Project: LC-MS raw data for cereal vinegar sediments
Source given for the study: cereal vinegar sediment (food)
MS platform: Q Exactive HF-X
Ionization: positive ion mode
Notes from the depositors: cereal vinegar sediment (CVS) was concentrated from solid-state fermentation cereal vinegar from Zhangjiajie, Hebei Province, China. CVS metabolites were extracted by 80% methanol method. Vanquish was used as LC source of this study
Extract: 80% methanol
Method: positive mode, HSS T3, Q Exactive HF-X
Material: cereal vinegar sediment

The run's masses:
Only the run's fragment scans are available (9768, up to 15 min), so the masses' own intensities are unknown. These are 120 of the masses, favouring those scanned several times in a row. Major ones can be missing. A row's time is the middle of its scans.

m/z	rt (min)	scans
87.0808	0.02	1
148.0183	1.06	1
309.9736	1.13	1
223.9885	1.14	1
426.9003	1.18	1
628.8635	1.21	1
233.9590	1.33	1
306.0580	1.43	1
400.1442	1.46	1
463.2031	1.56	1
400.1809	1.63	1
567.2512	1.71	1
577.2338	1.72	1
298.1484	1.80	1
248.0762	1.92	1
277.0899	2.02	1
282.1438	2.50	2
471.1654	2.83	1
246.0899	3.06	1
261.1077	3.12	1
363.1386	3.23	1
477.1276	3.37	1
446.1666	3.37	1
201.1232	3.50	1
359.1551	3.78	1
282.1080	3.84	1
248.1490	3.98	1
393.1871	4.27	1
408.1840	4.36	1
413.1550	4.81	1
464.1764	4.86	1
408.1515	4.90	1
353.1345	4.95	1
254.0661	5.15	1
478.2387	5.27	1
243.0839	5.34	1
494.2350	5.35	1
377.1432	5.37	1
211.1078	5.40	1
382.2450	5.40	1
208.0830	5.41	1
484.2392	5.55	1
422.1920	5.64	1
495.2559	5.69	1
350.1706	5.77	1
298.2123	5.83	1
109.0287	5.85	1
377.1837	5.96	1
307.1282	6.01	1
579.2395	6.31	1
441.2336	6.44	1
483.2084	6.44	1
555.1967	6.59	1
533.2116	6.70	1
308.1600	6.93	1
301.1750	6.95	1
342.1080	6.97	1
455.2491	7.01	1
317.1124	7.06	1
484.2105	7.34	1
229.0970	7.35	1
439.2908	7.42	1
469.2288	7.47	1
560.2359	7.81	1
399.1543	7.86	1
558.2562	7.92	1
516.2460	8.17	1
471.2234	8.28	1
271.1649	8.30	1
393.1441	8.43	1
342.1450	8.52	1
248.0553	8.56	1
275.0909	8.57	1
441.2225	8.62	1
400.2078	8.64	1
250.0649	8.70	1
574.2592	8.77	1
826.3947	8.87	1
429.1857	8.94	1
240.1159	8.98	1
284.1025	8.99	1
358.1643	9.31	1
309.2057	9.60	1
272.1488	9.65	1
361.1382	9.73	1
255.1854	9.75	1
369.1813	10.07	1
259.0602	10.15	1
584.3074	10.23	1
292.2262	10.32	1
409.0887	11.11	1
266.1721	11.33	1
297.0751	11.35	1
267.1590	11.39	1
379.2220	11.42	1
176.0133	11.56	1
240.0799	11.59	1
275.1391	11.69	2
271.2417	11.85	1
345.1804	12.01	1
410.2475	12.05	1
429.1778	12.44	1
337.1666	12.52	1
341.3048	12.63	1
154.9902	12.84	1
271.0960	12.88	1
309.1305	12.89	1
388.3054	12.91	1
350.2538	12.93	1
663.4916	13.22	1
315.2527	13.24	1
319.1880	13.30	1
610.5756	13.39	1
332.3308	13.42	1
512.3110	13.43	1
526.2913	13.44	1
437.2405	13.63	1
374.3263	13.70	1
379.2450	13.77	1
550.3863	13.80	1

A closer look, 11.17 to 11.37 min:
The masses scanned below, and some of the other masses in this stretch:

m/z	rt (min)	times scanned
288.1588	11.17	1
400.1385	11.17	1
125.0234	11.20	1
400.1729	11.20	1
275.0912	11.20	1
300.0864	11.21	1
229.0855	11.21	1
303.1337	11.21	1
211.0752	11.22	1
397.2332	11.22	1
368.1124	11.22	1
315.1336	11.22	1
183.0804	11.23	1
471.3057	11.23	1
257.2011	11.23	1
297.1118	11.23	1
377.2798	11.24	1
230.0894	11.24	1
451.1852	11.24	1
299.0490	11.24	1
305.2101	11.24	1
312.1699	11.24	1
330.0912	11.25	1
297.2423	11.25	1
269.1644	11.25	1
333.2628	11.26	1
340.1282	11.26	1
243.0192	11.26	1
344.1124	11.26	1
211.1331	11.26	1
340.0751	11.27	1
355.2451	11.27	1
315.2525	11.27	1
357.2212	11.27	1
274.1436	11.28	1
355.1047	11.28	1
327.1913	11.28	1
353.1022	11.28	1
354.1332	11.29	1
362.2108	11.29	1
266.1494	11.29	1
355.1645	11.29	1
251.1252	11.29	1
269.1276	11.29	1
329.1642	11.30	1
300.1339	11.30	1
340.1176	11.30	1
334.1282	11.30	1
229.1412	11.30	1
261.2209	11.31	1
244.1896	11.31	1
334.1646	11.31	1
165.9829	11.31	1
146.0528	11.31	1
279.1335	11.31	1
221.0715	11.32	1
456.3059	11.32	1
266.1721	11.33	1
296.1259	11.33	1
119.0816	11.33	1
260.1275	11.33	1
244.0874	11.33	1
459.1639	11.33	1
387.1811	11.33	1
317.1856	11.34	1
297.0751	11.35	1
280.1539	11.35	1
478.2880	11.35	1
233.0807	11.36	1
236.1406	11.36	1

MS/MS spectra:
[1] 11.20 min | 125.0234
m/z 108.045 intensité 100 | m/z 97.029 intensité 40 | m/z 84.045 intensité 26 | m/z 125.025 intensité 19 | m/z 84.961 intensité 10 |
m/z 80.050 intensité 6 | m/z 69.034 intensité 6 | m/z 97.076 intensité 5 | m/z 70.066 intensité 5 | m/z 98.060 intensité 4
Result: Tentative composition C6H5O3+. Possibly formed in the source.

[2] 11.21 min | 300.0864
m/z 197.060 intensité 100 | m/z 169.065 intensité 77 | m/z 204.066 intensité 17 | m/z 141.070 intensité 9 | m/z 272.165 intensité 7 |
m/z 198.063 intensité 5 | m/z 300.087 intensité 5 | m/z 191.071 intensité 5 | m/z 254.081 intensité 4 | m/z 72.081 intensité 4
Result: The ion is C16H14NO5+. Estimated probability 0.96.
Peak formulas, by exact mass: m/z 141.070 C11H9+; m/z 169.065 C12H9O+; m/z 191.071 C11H11O3+; m/z 197.060 C13H9O2+; m/z 204.066 C11H10NO3+ (loss of C5H4O2); m/z 300.087 C16H14NO5+ precursor

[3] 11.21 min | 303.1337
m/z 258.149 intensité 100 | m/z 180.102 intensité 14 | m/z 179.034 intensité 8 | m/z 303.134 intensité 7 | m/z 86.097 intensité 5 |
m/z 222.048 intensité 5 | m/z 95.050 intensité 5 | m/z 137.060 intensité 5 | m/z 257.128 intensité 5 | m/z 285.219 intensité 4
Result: Tentative composition C16H19N2O4+. Much of the strong signal is not assigned to this ion.

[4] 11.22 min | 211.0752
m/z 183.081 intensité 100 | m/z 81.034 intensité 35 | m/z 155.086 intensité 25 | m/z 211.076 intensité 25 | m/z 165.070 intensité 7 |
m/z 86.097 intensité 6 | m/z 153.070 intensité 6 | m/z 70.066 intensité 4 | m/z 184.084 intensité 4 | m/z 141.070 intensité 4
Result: The ion is C14H11O2+. Estimated probability 1.00.
Peak formulas, by exact mass: m/z 81.034 C5H5O+; m/z 153.070 C12H9+ (loss of C2H2O2); m/z 155.086 C12H11+ (loss of C2O2); m/z 165.070 C13H9+ (loss of CH2O2); m/z 183.081 C13H11O+ (loss of CO); m/z 211.076 C14H11O2+ precursor

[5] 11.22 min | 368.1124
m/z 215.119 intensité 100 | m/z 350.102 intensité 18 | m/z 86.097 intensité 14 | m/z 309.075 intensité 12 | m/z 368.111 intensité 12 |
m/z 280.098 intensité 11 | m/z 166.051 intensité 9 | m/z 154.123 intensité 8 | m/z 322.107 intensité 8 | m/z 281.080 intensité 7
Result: Tentative composition C20H18NO6+. Another ion of the same compound would help confirm this. Much of the strong signal is not assigned to this ion.

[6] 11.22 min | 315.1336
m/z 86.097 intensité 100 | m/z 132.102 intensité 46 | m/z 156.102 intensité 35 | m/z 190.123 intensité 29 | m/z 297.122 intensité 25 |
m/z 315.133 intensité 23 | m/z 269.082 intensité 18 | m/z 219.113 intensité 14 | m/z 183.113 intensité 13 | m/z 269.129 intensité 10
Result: Tentative composition C17H19N2O4+. Estimated probability 0.82.
Peak formulas, by exact mass: m/z 86.097 C5H12N+; m/z 156.102 C8H14NO2+; m/z 183.113 C9H15N2O2+; m/z 190.123 C12H16NO+; m/z 219.113 C12H15N2O2+ (loss of C5H4O2); m/z 269.082 C16H13O4+ (loss of CH6N2); m/z 269.129 C16H17N2O2+ (loss of CH2O2); m/z 315.133 C17H19N2O4+ precursor

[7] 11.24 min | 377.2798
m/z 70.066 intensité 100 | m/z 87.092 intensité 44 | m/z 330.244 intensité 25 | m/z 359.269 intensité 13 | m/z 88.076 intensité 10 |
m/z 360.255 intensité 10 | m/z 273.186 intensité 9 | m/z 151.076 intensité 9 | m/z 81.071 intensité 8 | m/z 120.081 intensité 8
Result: The ion is C22H37N2O3+. Estimated probability 0.99.
Peak formulas, by exact mass: m/z 70.066 C4H8N+; m/z 81.071 C6H9+; m/z 87.092 C4H11N2+; m/z 88.076 C4H10NO+; m/z 120.081 C8H10N+; m/z 151.076 C9H11O2+; m/z 273.186 C18H25O2+; m/z 330.244 C21H32NO2+ (loss of CH5NO); m/z 360.255 C22H34NO3+ (loss of NH3)

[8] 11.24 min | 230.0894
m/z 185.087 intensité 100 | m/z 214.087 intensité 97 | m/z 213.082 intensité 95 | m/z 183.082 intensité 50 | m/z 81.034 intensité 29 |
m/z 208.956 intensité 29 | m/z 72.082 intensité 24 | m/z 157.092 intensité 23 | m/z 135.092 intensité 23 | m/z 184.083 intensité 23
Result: Small ions: 81.034 C5H5O+.

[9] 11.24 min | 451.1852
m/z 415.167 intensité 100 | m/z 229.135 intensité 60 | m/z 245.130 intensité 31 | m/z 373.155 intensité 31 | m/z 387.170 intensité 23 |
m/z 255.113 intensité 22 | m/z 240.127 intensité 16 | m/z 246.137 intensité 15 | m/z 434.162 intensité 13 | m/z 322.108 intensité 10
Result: The ion is C25H27N2O6+. Estimated probability 0.96.
Peak formulas, by exact mass: m/z 229.135 C14H17N2O+; m/z 240.127 C15H16N2O+•; m/z 245.130 C14H17N2O2+; m/z 246.137 C14H18N2O2+•; m/z 255.113 C15H15N2O2+; m/z 322.108 C19H16NO4+; m/z 387.170 C21H25NO6+•; m/z 415.167 C25H23N2O4+ (loss of 2 H2O); m/z 434.162 C25H24NO6+ (loss of NH3)

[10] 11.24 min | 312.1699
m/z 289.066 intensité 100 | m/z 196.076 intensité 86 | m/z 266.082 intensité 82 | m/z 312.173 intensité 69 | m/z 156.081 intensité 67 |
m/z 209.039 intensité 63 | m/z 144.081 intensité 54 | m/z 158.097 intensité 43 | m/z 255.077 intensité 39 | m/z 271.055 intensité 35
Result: Small ions: 158.097 C11H12N+, 156.081 C11H10N+, 144.081 C10H10N+.

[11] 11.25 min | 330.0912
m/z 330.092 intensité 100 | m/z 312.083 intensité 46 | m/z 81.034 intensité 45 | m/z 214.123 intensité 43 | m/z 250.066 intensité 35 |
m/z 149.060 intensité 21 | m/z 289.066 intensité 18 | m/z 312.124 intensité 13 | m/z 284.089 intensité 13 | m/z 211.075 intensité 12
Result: Reads as calcium adduct ion (CaC12H22N2O4S+). Estimated probability 0.52.

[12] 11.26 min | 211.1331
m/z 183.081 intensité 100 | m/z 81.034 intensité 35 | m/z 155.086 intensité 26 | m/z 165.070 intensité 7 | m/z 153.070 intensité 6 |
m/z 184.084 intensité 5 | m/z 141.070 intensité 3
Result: Small ions: 81.034 C5H5O+.

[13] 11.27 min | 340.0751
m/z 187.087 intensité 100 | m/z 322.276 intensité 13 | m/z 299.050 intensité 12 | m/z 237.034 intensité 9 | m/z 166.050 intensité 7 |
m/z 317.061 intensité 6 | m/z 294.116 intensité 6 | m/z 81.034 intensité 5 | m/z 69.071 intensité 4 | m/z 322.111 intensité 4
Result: Ranked ion formulas (unconfirmed): C17H14N3O3S+, score 0.18. Small ions: 81.034 C5H5O+.

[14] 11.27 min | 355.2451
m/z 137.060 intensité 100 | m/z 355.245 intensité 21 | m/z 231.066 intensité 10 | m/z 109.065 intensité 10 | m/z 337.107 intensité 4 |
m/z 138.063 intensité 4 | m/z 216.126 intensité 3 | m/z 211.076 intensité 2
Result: Small ions: 109.065 C7H9O+.

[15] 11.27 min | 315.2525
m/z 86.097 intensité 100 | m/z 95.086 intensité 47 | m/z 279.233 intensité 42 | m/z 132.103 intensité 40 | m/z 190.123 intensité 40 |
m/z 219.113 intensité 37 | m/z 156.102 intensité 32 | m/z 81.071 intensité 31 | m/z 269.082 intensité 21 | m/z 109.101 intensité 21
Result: Mass differences fit 2 H2O to 279.233. Small ions: 109.101 C8H13+, 95.086 C7H11+, 86.097 C5H12N+, 81.071 C6H9+. Possible markers: 86.097 (leucine or isoleucine immonium).

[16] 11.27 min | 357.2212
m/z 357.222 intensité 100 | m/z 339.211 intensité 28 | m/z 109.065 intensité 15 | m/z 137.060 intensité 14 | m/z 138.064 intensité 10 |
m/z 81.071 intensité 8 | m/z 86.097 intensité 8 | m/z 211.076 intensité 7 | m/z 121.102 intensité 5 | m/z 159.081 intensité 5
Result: Mass differences fit H2O to 339.211. Small ions: 159.081 C11H11O+, 121.102 C9H13+, 109.065 C7H9O+, 86.097 C5H12N+, 81.071 C6H9+. Possible markers: 86.097 (leucine or isoleucine immonium).

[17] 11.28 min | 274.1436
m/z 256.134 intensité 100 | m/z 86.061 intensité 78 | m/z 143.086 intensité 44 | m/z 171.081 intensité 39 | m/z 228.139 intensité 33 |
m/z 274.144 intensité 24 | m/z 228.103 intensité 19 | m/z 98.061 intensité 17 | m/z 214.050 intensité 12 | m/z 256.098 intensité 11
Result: Likely formula C16H19NO3 ([M+H]+, ion C16H20NO3+). Estimated probability 0.86.
Peak formulas, by exact mass: m/z 86.061 C4H8NO+; m/z 98.061 C5H8NO+; m/z 143.086 C11H11+; m/z 171.081 C12H11O+; m/z 228.103 C14H14NO2+ (loss of C2H6O); m/z 228.139 C15H18NO+ (loss of CH2O2); m/z 256.134 C16H18NO2+ (loss of H2O); m/z 274.144 C16H20NO3+ precursor

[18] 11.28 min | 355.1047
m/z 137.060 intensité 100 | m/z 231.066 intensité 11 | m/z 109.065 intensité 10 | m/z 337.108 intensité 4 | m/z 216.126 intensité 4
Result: Ranked ion formulas (unconfirmed): C16H20ClN2O5+, score 0.14. Small ions: 109.065 C7H9O+.

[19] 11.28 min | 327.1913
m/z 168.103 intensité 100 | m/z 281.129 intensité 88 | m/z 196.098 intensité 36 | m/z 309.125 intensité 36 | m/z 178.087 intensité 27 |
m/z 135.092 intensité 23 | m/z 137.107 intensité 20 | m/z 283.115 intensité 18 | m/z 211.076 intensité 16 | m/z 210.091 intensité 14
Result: Likely formula C16H26N2O5 ([M+H]+, ion C16H27N2O5+). Estimated probability 0.81.
Peak formulas, by exact mass: m/z 135.092 C8H11N2+; m/z 137.107 C8H13N2+; m/z 168.103 C9H14NO2+; m/z 178.087 C10H12NO2+; m/z 196.098 C10H14NO3+; m/z 210.091 C14H12NO+

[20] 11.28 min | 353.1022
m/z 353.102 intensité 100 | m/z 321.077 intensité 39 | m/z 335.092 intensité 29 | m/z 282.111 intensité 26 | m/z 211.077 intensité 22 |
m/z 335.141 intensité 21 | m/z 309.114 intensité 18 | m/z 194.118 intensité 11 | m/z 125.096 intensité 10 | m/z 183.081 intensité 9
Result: Mass differences fit CH4O to 321.077, CO2 to 309.114. Small ions: 125.096 C8H13O+.

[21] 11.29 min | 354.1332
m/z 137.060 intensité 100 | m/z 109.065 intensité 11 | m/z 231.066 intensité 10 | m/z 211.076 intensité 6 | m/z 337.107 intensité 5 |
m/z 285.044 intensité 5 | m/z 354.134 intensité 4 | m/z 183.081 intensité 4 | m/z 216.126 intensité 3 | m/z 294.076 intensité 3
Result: Tentative composition C20H20NO5+. Another ion of the same compound would help confirm this. Estimated probability 0.53.
Peak formulas, by exact mass: m/z 109.065 C7H9O+; m/z 137.060 C8H9O2+; m/z 211.076 C14H11O2+; m/z 231.066 C13H11O4+; m/z 337.107 C20H17O5+ (loss of NH3); m/z 354.134 C20H20NO5+ precursor

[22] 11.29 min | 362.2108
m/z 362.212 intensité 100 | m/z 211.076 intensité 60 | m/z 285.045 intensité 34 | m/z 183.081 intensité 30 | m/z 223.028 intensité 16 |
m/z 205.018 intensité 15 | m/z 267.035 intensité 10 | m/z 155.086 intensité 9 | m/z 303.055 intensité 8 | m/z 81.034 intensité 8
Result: Small ions: 155.086 C12H11+, 81.034 C5H5O+.

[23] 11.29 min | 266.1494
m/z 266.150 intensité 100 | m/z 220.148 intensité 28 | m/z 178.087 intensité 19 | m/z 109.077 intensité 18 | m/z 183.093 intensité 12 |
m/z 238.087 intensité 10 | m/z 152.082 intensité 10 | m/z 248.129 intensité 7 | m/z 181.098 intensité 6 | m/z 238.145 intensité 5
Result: Likely formula C13H19N3O3 ([M+H]+, ion C13H20N3O3+). Estimated probability 0.84.
Peak formulas, by exact mass: m/z 109.077 C6H9N2+; m/z 152.082 C7H10N3O+; m/z 178.087 C10H12NO2+ (loss of C3H8N2O); m/z 181.098 C9H13N2O2+ (loss of C4H7NO); m/z 183.093 C12H11N2+; m/z 266.150 C13H20N3O3+ precursor

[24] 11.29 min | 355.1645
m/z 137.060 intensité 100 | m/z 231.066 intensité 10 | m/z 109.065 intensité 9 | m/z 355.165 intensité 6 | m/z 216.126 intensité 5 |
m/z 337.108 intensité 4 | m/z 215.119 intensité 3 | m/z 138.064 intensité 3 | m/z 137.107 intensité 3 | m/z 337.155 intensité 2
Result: Level 4: C20H22N2O4 | [M+H]+.
Peak formulas, by exact mass: m/z 109.065 C7H9O+; m/z 137.060 C8H9O2+; m/z 231.066 C13H11O4+; m/z 355.165 C20H23N2O4+ precursor

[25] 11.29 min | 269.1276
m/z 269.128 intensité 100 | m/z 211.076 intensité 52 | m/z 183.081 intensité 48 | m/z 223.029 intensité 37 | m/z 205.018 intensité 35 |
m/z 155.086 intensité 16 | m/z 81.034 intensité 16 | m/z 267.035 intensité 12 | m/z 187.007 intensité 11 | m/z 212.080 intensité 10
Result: Tentative composition C16H17N2O2+. Another ion of the same compound would help confirm this. Estimated probability 0.76.
Peak formulas, by exact mass: m/z 81.034 C5H5O+; m/z 155.086 C12H11+; m/z 183.081 C13H11O+ (loss of C3H6N2O); m/z 211.076 C14H11O2+ (loss of C2H6N2); m/z 269.128 C16H17N2O2+ precursor

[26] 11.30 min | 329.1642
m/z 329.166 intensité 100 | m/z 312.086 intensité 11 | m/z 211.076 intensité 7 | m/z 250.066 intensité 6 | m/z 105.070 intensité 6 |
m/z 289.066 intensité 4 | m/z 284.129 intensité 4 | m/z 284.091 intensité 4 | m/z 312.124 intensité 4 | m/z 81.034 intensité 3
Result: Small ions: 105.070 C8H9+, 81.034 C5H5O+.

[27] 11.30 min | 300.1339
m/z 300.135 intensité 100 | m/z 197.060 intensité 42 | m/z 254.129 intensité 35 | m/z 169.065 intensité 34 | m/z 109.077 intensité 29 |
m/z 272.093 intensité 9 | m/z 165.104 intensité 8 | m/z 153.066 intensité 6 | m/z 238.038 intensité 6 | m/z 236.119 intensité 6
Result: C16H18N3O3+ fits the precursor's mass; [M+H]+ of C16H17N3O3. Structure not assigned.
Peak formulas, by exact mass: m/z 109.077 C6H9N2+; m/z 153.066 C7H9N2O2+; m/z 165.104 C9H13N2O+; m/z 169.065 C12H9O+; m/z 197.060 C13H9O2+; m/z 236.119 C15H14N3+ (loss of CH2O2 + H2O); m/z 254.129 C15H16N3O+ (loss of CH2O2); m/z 300.135 C16H18N3O3+ precursor

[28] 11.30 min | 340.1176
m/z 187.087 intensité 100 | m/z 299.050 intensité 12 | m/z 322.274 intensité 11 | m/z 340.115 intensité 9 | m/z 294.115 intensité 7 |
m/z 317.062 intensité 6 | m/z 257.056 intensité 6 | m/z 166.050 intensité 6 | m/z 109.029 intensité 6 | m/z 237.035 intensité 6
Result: Small ions: 166.050 C8H8NO3+, 109.029 C6H5O2+.

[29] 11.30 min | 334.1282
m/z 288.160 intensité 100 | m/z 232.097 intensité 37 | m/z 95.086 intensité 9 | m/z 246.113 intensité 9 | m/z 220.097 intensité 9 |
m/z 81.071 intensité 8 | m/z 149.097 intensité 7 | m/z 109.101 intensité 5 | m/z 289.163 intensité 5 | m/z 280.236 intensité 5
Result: Small ions: 149.097 C10H13O+, 109.101 C8H13+, 95.086 C7H11+, 81.071 C6H9+.

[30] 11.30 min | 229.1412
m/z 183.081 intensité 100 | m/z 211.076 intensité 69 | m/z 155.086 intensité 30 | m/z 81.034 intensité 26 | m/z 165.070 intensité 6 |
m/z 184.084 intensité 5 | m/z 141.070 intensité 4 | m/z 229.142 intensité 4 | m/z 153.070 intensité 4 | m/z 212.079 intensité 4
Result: Not annotated.

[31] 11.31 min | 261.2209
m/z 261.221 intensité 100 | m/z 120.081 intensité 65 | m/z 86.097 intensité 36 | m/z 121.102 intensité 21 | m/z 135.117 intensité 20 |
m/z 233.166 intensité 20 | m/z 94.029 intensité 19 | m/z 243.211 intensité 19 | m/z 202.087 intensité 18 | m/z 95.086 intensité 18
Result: Mass differences fit H2O to 243.211. Small ions: 135.117 C10H15+, 121.102 C9H13+, 95.086 C7H11+.

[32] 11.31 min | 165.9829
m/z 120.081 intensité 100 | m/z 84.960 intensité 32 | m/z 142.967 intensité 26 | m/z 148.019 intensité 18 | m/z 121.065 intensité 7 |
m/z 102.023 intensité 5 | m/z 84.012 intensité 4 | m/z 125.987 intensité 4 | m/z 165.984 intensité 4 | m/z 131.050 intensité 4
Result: Not annotated.

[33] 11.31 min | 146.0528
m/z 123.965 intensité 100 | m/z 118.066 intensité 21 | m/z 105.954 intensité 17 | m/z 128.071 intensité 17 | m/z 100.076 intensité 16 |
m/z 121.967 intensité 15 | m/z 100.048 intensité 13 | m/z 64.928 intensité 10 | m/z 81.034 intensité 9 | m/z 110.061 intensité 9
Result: Tentative composition C6H9O4+. What was isolated is the M+1 isotope of that ion.

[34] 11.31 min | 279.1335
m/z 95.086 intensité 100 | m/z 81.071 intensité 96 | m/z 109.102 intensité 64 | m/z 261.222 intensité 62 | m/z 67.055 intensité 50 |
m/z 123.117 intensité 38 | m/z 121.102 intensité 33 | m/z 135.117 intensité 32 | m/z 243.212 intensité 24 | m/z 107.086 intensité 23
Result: Ranked ion formulas (unconfirmed): C14H19N2O4+, score 0.48. Small ions: 135.117 C10H15+, 123.117 C9H15+, 121.102 C9H13+, 109.102 C8H13+, 107.086 C8H11+, 95.086 C7H11+, 81.071 C6H9+, 67.055 C5H7+.

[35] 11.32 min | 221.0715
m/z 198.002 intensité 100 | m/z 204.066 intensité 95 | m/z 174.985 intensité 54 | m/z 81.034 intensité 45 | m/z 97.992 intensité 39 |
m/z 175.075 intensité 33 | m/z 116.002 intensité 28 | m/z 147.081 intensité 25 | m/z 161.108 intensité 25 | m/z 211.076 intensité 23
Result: Small ions: 147.081 C10H11O+, 81.034 C5H5O+.

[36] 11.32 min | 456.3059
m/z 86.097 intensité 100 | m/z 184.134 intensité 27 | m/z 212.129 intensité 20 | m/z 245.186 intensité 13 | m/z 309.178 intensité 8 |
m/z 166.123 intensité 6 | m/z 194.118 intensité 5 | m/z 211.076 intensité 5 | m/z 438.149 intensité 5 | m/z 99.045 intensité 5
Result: Likely formula C23H41N3O6 ([M+H]+, ion C23H42N3O6+). Another ion of the same compound would help confirm this. Estimated probability 0.89.
Peak formulas, by exact mass: m/z 86.097 C5H12N+; m/z 99.045 C5H7O2+; m/z 166.123 C10H16NO+; m/z 184.134 C10H18NO2+; m/z 194.118 C11H16NO2+; m/z 211.076 C14H11O2+; m/z 212.129 C11H18NO3+

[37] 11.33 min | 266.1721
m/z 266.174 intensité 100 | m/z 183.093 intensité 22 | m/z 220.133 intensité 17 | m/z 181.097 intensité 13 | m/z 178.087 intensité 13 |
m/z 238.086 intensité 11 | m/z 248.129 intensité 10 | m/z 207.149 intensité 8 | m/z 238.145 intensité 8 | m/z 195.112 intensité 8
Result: The ion is C13H25NNaO3+. Another ion of the same compound would help confirm this.

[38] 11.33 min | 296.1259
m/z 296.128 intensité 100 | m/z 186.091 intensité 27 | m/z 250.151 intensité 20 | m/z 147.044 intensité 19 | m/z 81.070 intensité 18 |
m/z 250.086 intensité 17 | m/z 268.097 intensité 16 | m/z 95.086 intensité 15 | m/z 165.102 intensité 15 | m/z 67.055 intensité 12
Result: Likely formula C16H19NO3 ([M+Na]+, ion C16H19NNaO3+). Another ion of the same compound would help confirm this. Estimated probability 0.80.
Peak formulas, by exact mass: m/z 67.055 C5H7+; m/z 81.070 C6H9+; m/z 95.086 C7H11+; m/z 147.044 C9H7O2+; m/z 186.091 C12H12NO+; m/z 250.086 C14H13NNaO2+ (loss of C2H6O); m/z 296.128 C16H19NNaO3+ precursor

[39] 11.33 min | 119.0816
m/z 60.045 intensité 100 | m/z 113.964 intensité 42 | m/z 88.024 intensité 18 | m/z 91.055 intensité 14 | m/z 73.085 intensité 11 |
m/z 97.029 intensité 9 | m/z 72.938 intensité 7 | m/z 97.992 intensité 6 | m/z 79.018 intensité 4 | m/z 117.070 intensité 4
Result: Tentative composition C4H11N2O2+. Another ion of the same compound would help confirm this. Estimated probability 0.79.
Peak formulas, by exact mass: m/z 60.045 C2H6NO+ (loss of C2H5NO)

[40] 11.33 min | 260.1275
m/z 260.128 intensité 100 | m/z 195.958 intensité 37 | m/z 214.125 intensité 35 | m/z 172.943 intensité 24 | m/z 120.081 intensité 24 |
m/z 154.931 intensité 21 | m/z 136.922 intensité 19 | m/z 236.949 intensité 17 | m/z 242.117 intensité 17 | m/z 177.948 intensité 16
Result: Tentative composition C15H18NO3+. Possibly formed in the source.

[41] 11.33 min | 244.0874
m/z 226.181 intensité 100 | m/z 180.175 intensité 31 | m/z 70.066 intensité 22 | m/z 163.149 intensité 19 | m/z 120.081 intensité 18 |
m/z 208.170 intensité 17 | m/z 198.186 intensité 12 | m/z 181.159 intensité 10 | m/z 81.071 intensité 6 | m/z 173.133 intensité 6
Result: Small ions: 70.066 C4H8N+. Possible markers: 70.066 (proline immonium).

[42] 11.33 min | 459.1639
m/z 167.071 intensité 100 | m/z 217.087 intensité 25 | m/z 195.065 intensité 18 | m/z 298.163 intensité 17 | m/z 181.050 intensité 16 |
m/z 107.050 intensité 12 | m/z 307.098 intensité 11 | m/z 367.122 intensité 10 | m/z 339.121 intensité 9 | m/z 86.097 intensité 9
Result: Small ions: 107.050 C7H7O+, 86.097 C5H12N+.

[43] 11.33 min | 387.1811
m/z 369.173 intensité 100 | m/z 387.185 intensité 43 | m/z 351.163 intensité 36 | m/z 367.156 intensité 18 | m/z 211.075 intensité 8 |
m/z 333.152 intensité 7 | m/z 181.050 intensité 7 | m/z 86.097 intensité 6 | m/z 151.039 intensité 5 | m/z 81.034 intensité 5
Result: Ranked ion formulas (unconfirmed): C23H23N4O2+, score 0.60. Top candidate: [M+H]+ of C23H22N4O2. Under C23H23N4O2+: peaks explained: 369.173 C23H21N4O+, 351.163 C23H19N4+, 86.097 C5H12N+, 81.034 C5H5O+. Mass differences fit H2O to 369.173, 2 H2O to 351.163.

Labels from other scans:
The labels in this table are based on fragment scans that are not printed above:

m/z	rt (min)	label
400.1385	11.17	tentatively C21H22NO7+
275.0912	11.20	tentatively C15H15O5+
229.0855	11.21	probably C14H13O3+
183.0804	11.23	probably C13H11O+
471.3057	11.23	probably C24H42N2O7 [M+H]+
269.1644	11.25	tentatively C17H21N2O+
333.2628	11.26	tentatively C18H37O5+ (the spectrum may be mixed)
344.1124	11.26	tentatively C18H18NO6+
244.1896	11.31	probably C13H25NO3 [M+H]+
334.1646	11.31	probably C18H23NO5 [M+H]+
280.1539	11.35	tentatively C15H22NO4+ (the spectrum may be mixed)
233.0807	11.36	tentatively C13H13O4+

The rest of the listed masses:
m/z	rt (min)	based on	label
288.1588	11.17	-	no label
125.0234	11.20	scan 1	tentatively C6H5O3+
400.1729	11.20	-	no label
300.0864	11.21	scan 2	C16H14NO5+
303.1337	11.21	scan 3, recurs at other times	tentatively C16H19N2O4+ (the spectrum may be mixed) (perhaps background, or a peak's tail)
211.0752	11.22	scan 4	C14H11O2+
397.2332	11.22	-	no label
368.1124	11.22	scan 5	tentatively C20H18NO6+ (the spectrum may be mixed)
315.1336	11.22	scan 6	tentatively C17H19N2O4+
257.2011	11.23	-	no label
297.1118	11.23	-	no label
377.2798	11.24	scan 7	C22H37N2O3+
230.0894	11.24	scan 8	no label
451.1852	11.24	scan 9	C25H27N2O6+
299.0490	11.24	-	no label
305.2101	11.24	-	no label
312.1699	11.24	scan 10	no label
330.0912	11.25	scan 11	probably a calcium adduct ion
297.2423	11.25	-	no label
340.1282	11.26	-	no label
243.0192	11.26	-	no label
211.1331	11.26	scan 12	no label
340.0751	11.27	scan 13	no label
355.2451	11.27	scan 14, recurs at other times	no label (perhaps background, or a peak's tail)
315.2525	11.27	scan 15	no label
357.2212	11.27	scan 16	no label
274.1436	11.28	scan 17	probably C16H19NO3 [M+H]+
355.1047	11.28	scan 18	no label
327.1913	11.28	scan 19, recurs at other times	probably C16H26N2O5 [M+H]+ (perhaps background, or a peak's tail)
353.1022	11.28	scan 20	no label
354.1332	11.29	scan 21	tentatively C20H20NO5+
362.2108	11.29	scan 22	no label
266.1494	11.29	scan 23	probably C13H19N3O3 [M+H]+
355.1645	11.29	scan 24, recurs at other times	probably C20H22N2O4 [M+H]+ (perhaps background, or a peak's tail)
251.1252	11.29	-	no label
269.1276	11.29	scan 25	tentatively C16H17N2O2+
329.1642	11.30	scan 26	no label
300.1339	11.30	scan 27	probably C16H17N3O3 [M+H]+
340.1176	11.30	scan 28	no label
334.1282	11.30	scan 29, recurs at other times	no label (perhaps background, or a peak's tail)
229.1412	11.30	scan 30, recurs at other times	no label (perhaps background, or a peak's tail)
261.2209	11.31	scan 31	no label
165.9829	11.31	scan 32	no label
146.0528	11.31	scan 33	perhaps an isotope peak of C6H9O4+
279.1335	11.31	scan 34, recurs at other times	no label (perhaps background, or a peak's tail)
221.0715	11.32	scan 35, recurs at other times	no label (perhaps background, or a peak's tail)
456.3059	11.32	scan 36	probably C23H41N3O6 [M+H]+
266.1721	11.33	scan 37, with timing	probably [M+Na]+ of the molecule that gives 244.1896 (C13H25NO3)
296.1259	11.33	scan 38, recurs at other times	probably C16H19NO3 [M+Na]+ (perhaps background, or a peak's tail)
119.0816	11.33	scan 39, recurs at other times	tentatively C4H11N2O2+ (perhaps background, or a peak's tail)
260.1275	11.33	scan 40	tentatively C15H18NO3+
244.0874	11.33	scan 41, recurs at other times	no label (perhaps background, or a peak's tail)
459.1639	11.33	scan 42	no label
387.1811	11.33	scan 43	no label
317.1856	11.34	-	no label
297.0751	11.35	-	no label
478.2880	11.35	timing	probably [M+Na]+ of the molecule that gives 456.3059 (C23H41N3O6)
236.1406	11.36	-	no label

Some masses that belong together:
- At 11.31 min, 2 masses probably come from one molecule, C13H25NO3: 244.1896 [M+H]+ and 266.1721 [M+Na]+.
- At 11.32 min, 2 masses probably come from one molecule, C23H41N3O6: 456.3059 [M+H]+ and 478.2880 [M+Na]+.